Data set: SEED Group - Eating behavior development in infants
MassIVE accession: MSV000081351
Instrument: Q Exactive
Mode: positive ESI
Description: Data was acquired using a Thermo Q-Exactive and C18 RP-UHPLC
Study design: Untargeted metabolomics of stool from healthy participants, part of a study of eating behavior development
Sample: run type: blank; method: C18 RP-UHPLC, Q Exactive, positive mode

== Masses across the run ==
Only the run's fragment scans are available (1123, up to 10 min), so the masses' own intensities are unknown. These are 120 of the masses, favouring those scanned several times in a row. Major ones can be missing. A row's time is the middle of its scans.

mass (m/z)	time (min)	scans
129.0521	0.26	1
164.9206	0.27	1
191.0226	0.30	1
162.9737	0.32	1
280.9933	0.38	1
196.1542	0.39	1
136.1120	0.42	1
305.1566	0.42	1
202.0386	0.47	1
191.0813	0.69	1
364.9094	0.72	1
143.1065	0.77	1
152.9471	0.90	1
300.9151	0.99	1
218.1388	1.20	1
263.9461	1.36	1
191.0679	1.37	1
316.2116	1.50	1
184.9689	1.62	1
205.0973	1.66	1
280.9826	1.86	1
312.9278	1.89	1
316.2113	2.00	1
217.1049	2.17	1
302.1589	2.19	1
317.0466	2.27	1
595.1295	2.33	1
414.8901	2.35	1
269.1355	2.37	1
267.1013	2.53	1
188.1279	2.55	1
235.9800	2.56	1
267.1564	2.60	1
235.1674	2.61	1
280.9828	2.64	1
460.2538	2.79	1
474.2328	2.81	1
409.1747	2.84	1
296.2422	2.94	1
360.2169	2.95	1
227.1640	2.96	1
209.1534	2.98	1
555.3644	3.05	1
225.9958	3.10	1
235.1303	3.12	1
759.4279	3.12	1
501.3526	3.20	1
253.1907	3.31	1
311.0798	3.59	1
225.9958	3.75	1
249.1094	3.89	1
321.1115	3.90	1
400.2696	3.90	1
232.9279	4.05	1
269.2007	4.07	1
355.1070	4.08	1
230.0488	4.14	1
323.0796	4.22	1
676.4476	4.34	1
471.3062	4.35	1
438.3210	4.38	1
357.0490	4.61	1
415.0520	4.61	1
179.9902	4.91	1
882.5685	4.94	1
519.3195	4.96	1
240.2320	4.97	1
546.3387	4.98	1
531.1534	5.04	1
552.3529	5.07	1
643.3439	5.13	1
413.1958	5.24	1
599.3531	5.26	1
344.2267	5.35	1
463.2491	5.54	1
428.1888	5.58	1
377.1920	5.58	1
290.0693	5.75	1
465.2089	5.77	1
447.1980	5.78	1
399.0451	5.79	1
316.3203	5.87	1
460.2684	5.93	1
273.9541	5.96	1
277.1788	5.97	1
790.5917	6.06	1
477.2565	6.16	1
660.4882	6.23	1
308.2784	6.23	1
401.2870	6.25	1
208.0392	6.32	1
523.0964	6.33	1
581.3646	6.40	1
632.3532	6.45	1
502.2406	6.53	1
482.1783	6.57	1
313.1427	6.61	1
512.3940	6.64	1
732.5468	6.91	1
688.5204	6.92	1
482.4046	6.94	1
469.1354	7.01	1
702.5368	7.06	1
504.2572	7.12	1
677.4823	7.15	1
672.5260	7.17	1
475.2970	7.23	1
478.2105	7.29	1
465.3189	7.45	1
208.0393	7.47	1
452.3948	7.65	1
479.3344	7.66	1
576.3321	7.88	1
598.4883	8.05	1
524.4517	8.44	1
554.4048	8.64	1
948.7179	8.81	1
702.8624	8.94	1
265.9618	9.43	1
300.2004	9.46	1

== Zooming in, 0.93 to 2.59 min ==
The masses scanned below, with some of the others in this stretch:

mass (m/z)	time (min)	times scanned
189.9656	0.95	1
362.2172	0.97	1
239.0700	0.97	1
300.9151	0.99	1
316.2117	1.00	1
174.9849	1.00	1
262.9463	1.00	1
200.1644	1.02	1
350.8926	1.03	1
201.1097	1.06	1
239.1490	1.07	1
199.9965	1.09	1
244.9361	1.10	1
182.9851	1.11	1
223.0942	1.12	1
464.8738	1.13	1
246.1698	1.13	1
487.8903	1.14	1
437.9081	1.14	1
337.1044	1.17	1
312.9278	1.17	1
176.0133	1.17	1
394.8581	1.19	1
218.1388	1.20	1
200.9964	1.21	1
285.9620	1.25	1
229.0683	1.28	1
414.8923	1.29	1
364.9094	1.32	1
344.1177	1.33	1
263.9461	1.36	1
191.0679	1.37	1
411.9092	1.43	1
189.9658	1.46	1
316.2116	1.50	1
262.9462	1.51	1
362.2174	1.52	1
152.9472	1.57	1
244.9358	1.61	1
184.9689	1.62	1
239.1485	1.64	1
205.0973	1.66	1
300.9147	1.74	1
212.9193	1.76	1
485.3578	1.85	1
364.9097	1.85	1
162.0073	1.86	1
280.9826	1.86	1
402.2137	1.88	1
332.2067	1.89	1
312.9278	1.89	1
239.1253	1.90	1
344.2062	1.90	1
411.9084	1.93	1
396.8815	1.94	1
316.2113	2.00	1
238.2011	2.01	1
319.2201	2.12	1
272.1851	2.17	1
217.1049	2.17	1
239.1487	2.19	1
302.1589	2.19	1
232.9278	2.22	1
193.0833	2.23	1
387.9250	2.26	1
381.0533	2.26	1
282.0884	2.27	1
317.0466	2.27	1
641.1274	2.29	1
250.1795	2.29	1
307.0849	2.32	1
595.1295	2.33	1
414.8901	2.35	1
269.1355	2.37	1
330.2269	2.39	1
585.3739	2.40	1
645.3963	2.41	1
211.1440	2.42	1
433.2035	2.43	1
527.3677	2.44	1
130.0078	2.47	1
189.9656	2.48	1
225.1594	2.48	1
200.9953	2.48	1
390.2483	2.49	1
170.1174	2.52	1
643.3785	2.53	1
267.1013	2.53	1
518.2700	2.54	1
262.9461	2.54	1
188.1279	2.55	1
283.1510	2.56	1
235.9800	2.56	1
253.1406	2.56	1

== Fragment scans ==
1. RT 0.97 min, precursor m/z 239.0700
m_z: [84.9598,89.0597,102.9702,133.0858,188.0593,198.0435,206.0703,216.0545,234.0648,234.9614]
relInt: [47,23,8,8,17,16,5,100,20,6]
Reads as calcium adduct ion (CaC9H15N2O3+).

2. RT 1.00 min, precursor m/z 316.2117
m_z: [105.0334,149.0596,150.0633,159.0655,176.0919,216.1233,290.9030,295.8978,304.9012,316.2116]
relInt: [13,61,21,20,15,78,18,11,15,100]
Tentatively COC(=O)CCC(=O)OCCN1C(C)(C)CC(O)CC1(C)C or a related isomer (C16H29NO5, [M+H]+).
Ranked candidates for C16H29NO5 [M+H]+: COC(=O)CCC(=O)OCCN1C(C)(C)CC(O)CC1(C)C (0.41); C=C(CC(=O)OC)OOCCN1C(C)(C)CC(O)CC1(C)C (0.07); COC(=O)CCC(=O)OCCN1C(C)(C)CCC(O)C1(C)C (0.05); none of these (0.47)
Fragment ions: m/z 105.0334 C7H5O+; m/z 149.0596 C9H9O2+; m/z 159.0655 C7H11O4+; m/z 176.0919 C7H14NO4+; m/z 216.1233 C10H18NO4+; m/z 316.2116 precursor

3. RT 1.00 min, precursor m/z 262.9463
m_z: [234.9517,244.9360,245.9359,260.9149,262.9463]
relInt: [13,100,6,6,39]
Likely inorganic or metal-containing ion.

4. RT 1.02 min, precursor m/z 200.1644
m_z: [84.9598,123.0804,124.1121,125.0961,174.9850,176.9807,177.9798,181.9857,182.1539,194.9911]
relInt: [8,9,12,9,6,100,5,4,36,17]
Tentative composition C11H22NO2+.

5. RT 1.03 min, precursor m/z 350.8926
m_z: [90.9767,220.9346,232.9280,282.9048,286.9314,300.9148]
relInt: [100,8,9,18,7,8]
Likely inorganic or metal-containing ion.

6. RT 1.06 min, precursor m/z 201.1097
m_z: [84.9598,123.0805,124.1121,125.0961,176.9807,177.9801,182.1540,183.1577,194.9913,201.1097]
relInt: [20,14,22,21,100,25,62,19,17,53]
By mass alone: 124.1121 C8H14N+. Formula: undetermined. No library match.

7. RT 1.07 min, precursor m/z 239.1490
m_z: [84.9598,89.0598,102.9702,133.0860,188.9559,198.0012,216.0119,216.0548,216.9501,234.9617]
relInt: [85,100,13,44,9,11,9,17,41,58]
Ion formula C10H23O6+; adduct and structure open. This scan alone may not settle the call. Some main peaks are unassigned, so the spectrum may be mixed.

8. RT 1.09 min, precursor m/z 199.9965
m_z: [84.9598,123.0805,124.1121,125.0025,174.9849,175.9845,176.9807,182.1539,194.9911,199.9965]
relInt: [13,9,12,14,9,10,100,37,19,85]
Likely inorganic or metal-containing ion.

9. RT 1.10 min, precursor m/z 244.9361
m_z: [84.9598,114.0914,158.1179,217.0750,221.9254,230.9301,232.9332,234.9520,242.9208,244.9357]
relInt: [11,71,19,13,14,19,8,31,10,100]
Likely inorganic or metal-containing ion. This scan alone may not settle the call.

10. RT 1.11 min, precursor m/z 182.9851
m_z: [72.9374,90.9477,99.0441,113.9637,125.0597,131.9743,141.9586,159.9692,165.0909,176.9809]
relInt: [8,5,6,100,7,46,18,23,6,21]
Likely inorganic or metal-containing ion.

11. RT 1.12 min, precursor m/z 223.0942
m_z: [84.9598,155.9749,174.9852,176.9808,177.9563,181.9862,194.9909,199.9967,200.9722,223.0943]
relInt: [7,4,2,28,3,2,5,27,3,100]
Tentative composition C10H16NaO4+.

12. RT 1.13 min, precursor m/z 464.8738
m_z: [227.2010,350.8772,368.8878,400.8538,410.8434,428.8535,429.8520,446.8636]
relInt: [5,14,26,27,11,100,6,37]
Likely inorganic or metal-containing ion.

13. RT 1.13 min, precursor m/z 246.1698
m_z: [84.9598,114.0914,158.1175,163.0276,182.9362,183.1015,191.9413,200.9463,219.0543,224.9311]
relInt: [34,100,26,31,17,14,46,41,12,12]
Ion formula C12H24NO4+; adduct and structure open. This scan alone may not settle the call.

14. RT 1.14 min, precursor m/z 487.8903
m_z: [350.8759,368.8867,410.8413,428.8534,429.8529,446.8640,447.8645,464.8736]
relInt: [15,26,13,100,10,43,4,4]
Likely inorganic or metal-containing ion.

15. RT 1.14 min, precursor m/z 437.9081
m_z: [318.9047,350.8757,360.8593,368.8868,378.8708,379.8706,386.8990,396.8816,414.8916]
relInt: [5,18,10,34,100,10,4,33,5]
Likely inorganic or metal-containing ion.

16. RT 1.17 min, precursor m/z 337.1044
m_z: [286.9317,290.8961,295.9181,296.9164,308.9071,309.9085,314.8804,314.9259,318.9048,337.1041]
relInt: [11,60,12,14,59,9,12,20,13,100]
Ion formula C18H18NaO5+; adduct and structure open. This ion alone may not settle the call. Some main peaks are unassigned, so the spectrum may be mixed.

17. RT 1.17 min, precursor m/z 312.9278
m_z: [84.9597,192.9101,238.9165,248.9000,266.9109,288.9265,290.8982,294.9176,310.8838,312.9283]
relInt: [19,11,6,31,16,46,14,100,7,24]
Likely inorganic or metal-containing ion.

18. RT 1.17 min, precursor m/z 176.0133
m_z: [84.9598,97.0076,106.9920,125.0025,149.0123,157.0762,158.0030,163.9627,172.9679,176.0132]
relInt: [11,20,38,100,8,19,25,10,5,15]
Reads as calcium adduct ion (CaC6H6N3O+).

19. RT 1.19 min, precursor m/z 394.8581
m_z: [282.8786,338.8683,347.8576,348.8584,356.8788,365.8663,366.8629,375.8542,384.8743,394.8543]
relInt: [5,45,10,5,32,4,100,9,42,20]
Likely inorganic or metal-containing ion.

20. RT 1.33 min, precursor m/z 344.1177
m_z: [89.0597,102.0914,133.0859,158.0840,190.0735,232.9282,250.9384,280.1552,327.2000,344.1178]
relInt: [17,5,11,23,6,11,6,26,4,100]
By mass alone: 133.0859 C6H13O3+, 102.0914 C5H12NO+, 89.0597 C4H9O2+. Possible markers: 133.0859 (polyethylene glycol unit), 89.0597 (polyethylene glycol unit). Formula: undetermined. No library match.

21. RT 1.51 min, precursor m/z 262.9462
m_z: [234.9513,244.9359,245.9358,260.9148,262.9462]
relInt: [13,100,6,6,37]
Likely inorganic or metal-containing ion.

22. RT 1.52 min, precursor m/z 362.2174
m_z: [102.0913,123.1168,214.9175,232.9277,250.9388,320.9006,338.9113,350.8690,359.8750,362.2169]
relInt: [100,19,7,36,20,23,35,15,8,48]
Tentative composition C17H32NO7+. This spectrum alone may not be enough to confirm it.

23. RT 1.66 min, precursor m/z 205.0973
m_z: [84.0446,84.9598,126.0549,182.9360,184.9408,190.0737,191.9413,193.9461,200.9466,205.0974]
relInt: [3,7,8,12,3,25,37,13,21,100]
Tentative composition C11H13N2O2+.

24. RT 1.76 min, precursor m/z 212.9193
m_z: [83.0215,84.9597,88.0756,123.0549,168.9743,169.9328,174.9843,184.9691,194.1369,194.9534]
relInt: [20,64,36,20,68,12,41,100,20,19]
Likely inorganic or metal-containing ion.

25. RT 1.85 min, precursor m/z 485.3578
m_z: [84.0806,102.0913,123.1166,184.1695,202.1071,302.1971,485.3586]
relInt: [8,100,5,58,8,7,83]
Ion C26H49N2O6+, likely [M+H]+ of C26H48N2O6; structure open.
Ranked candidates for C26H48N2O6 [M+H]+: CC1(C)CC(OC(=O)CCC(=O)OC2CC(C)(C)N(CCO)C(C)(C)C2)CC(C)(C)N1CCO (0.49); CCON1C(C)(C)CC(OC(=O)CCC(=O)OC2CC(C)(C)N(OCC)C(C)(C)C2)CC1(C)C (0.05); none of these (0.46)
Fragment ions: m/z 84.0806 C5H10N+; m/z 102.0913 C5H12NO+; m/z 123.1166 C9H15+; m/z 184.1695 C11H22NO+; m/z 202.1071 C9H16NO4+; m/z 302.1971 C15H28NO5+; m/z 485.3586 precursor

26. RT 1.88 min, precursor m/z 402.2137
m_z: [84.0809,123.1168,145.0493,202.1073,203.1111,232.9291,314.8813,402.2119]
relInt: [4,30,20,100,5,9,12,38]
Ion C19H32NO8+, likely [M+H]+ of C19H31NO8; structure open.
Ranked candidates for C19H31NO8 [M+H]+: CC1(C)CC(OC(=O)CCC(=O)O)CC(C)(C)N1CCOC(=O)CCC(=O)O (in silico) (0.22); none of these (0.78)
Fragment ions: m/z 84.0809 C5H10N+; m/z 123.1168 C9H15+; m/z 145.0493 C6H9O4+; m/z 202.1073 C9H16NO4+; m/z 402.2119 precursor

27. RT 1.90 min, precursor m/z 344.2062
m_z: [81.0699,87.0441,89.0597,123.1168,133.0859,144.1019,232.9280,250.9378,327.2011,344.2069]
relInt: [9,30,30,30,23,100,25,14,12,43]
By mass alone: 144.1019 C7H14NO2+, 133.0859 C6H13O3+, 123.1168 C9H15+, 89.0597 C4H9O2+, 87.0441 C4H7O2+, 81.0699 C6H9+. Possible markers: 133.0859 (polyethylene glycol unit), 89.0597 (polyethylene glycol unit). Tentative formulas, best first: C17H30NO6+ 0.25. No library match.

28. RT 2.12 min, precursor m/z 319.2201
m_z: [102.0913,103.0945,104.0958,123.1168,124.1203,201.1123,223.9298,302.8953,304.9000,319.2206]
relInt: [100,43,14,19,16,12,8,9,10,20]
By mass alone: 123.1168 C9H15+, 102.0913 C5H12NO+. Formula: undetermined. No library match.

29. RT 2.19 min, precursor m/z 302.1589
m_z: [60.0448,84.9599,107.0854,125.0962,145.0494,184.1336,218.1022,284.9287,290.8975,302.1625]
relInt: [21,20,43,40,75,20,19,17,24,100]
By mass alone: 125.0962 C8H13O+, 107.0854 C8H11+, 60.0448 C2H6NO+. Formula: undetermined. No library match.

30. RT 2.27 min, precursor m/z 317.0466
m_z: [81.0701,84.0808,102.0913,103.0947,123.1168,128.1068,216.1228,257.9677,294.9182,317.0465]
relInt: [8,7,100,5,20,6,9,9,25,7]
By mass alone: 102.0913 C5H12NO+, 84.0808 C5H10N+, 81.0701 C6H9+. Formula: undetermined. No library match.

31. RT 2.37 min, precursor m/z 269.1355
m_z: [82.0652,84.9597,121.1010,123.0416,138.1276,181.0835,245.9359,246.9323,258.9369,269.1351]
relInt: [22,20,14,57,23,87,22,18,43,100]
Tentative composition C12H22NaO5+. This spectrum alone may not be enough to confirm it.
Fragment ions: m/z 121.1010 C9H13+; m/z 123.0416 C5H8NaO2+; m/z 181.0835 C8H14NaO3+ loss of C4H8O2; m/z 269.1351 precursor

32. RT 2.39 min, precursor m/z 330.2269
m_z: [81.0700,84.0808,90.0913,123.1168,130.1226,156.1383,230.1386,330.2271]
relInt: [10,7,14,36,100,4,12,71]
Ion C17H32NO5+, likely [M+H]+ of C17H31NO5; structure open.
Fragment ions: m/z 81.0700 C6H9+; m/z 84.0808 C5H10N+; m/z 90.0913 C4H12NO+; m/z 123.1168 C9H15+; m/z 130.1226 C7H16NO+; m/z 156.1383 C9H18NO+; m/z 230.1386 C11H20NO4+; m/z 330.2271 precursor

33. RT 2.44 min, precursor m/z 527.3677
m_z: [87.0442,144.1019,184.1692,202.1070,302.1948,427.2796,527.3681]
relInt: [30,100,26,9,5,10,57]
Tentative composition C28H51N2O7+.
Fragment ions: m/z 87.0442 C4H7O2+; m/z 144.1019 C7H14NO2+; m/z 184.1692 C11H22NO+; m/z 202.1070 C9H16NO4+; m/z 427.2796 C22H39N2O6+; m/z 527.3681 precursor

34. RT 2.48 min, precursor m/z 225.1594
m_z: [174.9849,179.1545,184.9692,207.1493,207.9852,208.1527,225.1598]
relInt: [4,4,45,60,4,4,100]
Ion C12H21N2O2+, likely [M+H]+ of C12H20N2O2; structure open. This scan alone may not settle the call.
Fragment ions: m/z 179.1545 C11H19N2+ loss of CH2O2; m/z 207.1493 C12H19N2O+ loss of H2O; m/z 225.1598 precursor

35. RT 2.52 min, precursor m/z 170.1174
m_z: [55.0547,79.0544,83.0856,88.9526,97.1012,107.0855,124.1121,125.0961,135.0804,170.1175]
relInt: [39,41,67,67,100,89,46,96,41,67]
Ion formula C9H16NO2+; adduct and structure open.
Fragment ions: m/z 55.0547 C4H7+; m/z 79.0544 C6H7+ loss of C3H9NO2; m/z 83.0856 C6H11+ loss of C3H5NO2; m/z 97.1012 C7H13+ loss of C2H3NO2; m/z 107.0855 C8H11+ loss of CH5NO2; m/z 124.1121 C8H14N+ loss of CH2O2; m/z 125.0961 C8H13O+ loss of CH3NO; m/z 135.0804 C9H11O+ loss of H2O + NH3; m/z 170.1175 precursor

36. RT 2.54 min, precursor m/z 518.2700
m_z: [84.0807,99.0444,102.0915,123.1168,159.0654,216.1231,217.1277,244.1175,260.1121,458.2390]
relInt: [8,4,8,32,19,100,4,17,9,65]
By mass alone: 159.0654 C7H11O4+, 123.1168 C9H15+, 102.0915 C5H12NO+, 84.0807 C5H10N+. Tentative formulas, best first: C23H40N3O10+ 0.20. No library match.

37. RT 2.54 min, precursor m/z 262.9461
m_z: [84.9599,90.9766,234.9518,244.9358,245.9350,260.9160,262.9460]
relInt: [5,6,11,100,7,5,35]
Likely inorganic or metal-containing ion.

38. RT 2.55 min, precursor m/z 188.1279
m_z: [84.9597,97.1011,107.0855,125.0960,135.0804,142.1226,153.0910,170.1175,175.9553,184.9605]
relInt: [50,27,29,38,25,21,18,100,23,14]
Ion C9H18NO3+, likely [M+H]+ of C9H17NO3; structure open.
Ranked candidates for C9H17NO3 [M+H]+: 9-amino-9-oxononanoic acid, NC(=O)CCCCCCCC(=O)O (0.52); 8-amino-7-oxononanoic acid, CC(N)C(=O)CCCCCC(=O)O (0.07); 8-amino-2-methyl-8-oxooctanoic acid, CC(CCCCCC(N)=O)C(=O)O (0.05); none of these (0.36)
Fragment ions: m/z 97.1011 C7H13+ loss of C2H5NO3; m/z 107.0855 C8H11+; m/z 125.0960 C8H13O+ loss of CH5NO2; m/z 135.0804 C9H11O+ loss of 2 H2O + NH3; m/z 142.1226 C8H16NO+ loss of CH2O2; m/z 153.0910 C9H13O2+ loss of H2O + NH3; m/z 170.1175 C9H16NO2+ loss of H2O

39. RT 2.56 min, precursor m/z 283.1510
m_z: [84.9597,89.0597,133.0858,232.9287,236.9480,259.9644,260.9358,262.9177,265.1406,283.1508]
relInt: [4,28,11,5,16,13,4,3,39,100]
Precursor loses H2O to 265.1406. By mass alone: 133.0858 C6H13O3+, 89.0597 C4H9O2+. Possible markers: 133.0858 (polyethylene glycol unit), 89.0597 (polyethylene glycol unit). Formula: undetermined. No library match.

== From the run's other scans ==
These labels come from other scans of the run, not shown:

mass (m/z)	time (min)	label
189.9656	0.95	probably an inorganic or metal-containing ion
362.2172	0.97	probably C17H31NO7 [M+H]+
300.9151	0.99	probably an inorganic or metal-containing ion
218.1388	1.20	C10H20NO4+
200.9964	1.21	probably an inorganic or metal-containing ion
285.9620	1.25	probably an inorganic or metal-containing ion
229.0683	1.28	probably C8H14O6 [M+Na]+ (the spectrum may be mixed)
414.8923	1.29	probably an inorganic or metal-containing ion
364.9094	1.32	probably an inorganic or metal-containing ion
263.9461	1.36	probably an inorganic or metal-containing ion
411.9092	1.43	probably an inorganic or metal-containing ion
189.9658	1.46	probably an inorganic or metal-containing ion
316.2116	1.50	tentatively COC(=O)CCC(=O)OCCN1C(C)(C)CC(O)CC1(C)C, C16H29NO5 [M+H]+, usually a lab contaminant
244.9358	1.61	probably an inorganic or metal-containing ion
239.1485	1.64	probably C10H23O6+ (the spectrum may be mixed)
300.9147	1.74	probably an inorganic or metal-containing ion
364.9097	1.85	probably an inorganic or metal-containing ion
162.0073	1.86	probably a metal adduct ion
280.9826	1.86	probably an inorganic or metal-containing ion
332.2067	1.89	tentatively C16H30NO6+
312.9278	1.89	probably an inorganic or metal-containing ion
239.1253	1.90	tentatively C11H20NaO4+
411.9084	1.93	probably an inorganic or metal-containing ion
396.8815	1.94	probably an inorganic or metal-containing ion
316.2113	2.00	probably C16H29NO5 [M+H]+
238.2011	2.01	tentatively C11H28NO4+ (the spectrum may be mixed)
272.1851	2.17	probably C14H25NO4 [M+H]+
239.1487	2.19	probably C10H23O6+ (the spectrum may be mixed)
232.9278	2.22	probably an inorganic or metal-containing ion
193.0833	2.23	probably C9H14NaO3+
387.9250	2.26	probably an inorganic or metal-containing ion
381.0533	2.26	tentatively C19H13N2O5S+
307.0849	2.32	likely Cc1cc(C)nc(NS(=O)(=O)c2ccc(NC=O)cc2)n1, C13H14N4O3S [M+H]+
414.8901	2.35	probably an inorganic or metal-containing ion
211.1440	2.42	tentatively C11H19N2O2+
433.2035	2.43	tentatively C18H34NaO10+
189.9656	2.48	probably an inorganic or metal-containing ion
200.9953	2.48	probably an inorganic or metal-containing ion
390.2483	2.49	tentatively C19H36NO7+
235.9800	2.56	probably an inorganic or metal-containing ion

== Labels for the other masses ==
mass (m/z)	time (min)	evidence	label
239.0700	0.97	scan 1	probably a calcium adduct ion
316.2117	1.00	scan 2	tentatively COC(=O)CCC(=O)OCCN1C(C)(C)CC(O)CC1(C)C or an isomer, C16H29NO5 [M+H]+, usually a lab contaminant
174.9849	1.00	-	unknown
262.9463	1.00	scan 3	probably an inorganic or metal-containing ion
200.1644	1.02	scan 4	tentatively C11H22NO2+
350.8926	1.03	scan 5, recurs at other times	probably an inorganic or metal-containing ion (perhaps background, or a peak's tail)
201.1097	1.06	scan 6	unknown
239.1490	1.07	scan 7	probably C10H23O6+ (the spectrum may be mixed)
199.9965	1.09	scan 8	probably an inorganic or metal-containing ion
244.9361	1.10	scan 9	probably an inorganic or metal-containing ion
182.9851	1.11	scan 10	probably an inorganic or metal-containing ion
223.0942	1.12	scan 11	tentatively C10H16NaO4+
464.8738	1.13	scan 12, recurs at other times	probably an inorganic or metal-containing ion (perhaps background, or a peak's tail)
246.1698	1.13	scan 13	probably C12H24NO4+
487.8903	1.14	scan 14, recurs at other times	probably an inorganic or metal-containing ion (perhaps background, or a peak's tail)
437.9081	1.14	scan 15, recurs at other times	probably an inorganic or metal-containing ion (perhaps background, or a peak's tail)
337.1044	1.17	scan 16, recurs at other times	probably C18H18NaO5+ (the spectrum may be mixed) (perhaps background, or a peak's tail)
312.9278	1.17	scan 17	probably an inorganic or metal-containing ion
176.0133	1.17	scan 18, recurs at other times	probably a calcium adduct ion (perhaps background, or a peak's tail)
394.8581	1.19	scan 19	probably an inorganic or metal-containing ion
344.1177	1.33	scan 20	unknown
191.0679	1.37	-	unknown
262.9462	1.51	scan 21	probably an inorganic or metal-containing ion
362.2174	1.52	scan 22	tentatively C17H32NO7+
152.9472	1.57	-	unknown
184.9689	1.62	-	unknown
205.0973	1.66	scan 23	tentatively C11H13N2O2+
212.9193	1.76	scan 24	probably an inorganic or metal-containing ion
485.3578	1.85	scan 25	probably C26H48N2O6 [M+H]+
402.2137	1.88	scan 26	probably C19H31NO8 [M+H]+
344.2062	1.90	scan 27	unknown
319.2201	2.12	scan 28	unknown
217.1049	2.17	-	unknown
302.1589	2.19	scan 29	unknown
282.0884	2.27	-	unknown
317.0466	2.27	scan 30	unknown
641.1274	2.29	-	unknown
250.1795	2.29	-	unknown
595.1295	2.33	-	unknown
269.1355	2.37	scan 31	tentatively C12H22NaO5+
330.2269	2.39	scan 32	probably C17H31NO5 [M+H]+
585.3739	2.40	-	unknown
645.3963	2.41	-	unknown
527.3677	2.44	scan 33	tentatively C28H51N2O7+
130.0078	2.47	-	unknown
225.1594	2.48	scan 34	probably C12H20N2O2 [M+H]+
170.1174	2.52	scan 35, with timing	probably [M+H-H2O]+ of the molecule that gives 188.1279 (C9H17NO3)
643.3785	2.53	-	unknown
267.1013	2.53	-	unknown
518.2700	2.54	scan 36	unknown
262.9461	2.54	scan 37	probably an inorganic or metal-containing ion
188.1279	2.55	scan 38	probably C9H17NO3 [M+H]+
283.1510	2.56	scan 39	unknown
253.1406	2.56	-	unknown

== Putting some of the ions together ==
- At 2.55 min, 2 masses probably come from one molecule, C9H17NO3: 188.1279 [M+H]+ and 170.1174 [M+H-H2O]+.